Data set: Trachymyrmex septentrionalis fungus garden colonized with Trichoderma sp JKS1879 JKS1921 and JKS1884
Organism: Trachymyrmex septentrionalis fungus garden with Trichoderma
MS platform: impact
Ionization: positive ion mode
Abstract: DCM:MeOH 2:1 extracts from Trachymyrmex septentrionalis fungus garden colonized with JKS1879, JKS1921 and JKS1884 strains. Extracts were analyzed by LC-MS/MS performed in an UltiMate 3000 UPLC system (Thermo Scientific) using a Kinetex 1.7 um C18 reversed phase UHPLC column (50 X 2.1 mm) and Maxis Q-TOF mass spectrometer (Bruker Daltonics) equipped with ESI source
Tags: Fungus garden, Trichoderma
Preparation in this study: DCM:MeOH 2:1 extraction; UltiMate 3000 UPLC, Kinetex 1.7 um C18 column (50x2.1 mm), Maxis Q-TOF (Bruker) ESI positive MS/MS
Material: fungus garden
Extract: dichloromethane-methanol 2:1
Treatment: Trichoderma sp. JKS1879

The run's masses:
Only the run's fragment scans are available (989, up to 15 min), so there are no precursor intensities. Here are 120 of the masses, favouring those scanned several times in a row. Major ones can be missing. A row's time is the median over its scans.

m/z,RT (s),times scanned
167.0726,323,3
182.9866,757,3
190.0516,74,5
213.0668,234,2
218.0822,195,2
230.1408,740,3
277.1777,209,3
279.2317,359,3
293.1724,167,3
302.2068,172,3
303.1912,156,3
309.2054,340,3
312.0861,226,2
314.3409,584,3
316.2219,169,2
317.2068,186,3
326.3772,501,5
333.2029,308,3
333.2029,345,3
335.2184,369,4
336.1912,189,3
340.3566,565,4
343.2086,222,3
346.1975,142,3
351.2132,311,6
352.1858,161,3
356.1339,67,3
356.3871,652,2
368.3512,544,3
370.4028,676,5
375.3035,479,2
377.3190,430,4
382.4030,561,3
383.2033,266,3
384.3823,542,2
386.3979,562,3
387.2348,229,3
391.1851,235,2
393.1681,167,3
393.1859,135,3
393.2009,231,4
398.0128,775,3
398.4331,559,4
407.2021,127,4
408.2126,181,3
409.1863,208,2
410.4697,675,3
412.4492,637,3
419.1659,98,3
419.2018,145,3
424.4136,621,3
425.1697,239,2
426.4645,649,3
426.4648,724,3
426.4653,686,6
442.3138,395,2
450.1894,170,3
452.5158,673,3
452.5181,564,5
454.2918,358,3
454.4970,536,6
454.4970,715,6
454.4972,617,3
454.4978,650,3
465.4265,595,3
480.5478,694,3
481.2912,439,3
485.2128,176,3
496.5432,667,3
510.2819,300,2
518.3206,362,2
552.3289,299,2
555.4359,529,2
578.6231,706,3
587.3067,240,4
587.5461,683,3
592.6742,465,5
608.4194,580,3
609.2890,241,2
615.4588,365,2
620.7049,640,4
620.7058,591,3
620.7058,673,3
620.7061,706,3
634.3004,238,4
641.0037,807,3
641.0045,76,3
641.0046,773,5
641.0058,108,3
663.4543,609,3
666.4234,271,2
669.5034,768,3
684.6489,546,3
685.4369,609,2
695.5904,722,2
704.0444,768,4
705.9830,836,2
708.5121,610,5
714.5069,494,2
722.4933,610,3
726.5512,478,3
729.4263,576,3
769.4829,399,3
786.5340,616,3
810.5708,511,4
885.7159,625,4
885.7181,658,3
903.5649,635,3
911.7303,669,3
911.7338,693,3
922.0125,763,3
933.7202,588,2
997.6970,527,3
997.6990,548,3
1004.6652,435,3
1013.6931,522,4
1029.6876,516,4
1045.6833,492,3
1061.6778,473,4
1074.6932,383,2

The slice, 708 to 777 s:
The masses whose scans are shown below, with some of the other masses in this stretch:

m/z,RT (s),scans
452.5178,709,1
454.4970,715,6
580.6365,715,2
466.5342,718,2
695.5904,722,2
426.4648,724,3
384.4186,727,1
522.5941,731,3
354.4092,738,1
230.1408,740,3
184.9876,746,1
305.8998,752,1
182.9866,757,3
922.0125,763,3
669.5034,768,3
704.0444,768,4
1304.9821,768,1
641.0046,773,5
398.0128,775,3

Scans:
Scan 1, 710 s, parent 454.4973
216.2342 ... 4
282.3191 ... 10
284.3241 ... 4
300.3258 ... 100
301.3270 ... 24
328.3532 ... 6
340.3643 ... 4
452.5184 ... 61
Tentative composition C30H64NO+. (p = 0.81).
Fragment ions: 216.2342: C13H30NO+; 282.3191: C19H40N+; 300.3258: C19H42NO+

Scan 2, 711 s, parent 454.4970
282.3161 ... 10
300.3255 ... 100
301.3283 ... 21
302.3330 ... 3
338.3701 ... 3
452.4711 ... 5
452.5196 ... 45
Tentative composition C30H64NO+. (p = 0.81).
Fragment ions: 282.3161: C19H40N+; 300.3255: C19H42NO+

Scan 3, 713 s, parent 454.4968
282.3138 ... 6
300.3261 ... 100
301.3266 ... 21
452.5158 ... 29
Tentative composition C30H64NO+. (p = 0.81).
Fragment ions: 300.3261: C19H42NO+

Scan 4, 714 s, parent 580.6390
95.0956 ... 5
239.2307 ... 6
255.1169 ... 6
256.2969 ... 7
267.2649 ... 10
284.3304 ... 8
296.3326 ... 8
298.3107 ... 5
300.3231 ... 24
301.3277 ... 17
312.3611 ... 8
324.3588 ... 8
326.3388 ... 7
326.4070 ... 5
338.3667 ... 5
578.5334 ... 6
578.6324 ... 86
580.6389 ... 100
Tentative composition C39H82NO+.

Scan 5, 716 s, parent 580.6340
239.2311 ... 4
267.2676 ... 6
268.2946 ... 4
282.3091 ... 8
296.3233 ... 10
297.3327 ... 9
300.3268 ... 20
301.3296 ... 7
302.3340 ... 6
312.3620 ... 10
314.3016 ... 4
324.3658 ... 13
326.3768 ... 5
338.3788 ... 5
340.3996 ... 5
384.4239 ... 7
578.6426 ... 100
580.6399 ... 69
Tentative composition C39H82NO+. A better scan would help confirm this.

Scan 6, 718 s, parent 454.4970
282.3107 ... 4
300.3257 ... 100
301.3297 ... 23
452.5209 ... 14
Tentative composition C30H64NO+. (p = 0.81).
Fragment ions: 300.3257: C19H42NO+

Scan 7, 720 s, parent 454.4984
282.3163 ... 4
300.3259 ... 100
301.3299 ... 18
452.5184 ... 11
Tentative composition C30H64NO+. (p = 0.81).
Fragment ions: 282.3163: C19H40N+; 300.3259: C19H42NO+

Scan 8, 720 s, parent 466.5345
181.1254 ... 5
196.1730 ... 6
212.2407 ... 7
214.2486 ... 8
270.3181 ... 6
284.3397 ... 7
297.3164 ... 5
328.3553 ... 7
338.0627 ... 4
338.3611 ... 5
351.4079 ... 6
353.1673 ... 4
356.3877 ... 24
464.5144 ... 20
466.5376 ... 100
Tentative composition C32H68N+.

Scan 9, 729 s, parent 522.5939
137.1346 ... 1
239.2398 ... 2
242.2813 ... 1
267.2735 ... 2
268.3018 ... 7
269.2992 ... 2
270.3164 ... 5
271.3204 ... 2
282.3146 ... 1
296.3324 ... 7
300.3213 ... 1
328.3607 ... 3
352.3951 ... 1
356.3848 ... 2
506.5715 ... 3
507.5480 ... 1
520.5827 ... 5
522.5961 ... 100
Tentative composition C36H76N+. A better scan would help confirm this.

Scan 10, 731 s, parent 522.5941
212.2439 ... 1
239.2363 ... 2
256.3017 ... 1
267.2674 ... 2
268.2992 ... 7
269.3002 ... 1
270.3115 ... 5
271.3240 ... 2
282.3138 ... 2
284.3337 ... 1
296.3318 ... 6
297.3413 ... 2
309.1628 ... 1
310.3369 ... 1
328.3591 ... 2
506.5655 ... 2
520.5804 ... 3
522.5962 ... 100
Tentative composition C36H76N+.

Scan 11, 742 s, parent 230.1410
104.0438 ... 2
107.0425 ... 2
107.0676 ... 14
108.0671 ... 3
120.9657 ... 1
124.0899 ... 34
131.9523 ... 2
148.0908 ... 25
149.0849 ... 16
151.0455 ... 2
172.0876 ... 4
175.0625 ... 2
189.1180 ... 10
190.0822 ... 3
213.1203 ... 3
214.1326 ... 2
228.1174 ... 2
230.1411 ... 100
Tentative composition C12H16N5+. This spectrum alone may not be enough to confirm it. Much of the strong signal is not assigned to this ion.

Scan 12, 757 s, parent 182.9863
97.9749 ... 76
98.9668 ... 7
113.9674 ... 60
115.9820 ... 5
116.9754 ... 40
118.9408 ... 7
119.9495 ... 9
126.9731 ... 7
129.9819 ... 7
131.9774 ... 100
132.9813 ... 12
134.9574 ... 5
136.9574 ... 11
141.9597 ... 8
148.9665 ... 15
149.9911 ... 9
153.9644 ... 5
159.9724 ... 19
Reads as inorganic or metal-containing ion. (p = 0.80)

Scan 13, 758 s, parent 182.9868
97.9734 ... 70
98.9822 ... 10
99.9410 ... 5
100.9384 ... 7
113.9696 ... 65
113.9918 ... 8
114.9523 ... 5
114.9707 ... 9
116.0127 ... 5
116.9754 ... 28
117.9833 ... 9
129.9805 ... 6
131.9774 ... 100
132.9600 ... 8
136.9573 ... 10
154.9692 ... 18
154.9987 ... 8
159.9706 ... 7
Reads as inorganic or metal-containing ion. (p = 0.80)

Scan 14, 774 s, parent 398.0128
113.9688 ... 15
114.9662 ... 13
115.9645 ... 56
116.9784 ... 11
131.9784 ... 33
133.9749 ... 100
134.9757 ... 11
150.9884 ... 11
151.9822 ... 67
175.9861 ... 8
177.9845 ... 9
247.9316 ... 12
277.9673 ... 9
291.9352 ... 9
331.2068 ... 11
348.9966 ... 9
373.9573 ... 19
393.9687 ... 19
Reads as inorganic or metal-containing ion. (p = 0.80)

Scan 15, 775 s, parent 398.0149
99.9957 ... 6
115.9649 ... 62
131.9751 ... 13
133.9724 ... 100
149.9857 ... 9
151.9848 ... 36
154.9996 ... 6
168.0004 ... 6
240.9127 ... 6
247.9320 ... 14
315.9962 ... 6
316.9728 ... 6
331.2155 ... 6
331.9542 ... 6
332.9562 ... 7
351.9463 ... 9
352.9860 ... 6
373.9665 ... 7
Reads as inorganic or metal-containing ion. (p = 0.80)

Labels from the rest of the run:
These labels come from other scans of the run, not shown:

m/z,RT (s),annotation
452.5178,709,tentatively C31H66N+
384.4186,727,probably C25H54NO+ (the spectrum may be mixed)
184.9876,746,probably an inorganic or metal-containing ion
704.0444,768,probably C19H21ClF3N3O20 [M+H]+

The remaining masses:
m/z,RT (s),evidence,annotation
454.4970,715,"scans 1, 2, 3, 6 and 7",tentatively C30H64NO+
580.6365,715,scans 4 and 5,tentatively C39H82NO+
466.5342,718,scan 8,tentatively C32H68N+
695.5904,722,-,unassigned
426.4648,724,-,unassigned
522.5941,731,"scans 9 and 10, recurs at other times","tentatively C36H76N+ (perhaps background, or a peak's tail)"
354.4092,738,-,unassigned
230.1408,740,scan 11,tentatively C12H16N5+ (the spectrum may be mixed)
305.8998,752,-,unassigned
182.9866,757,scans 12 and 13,probably an inorganic or metal-containing ion
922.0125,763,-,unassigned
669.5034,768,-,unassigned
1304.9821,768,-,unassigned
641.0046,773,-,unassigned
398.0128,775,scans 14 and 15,probably an inorganic or metal-containing ion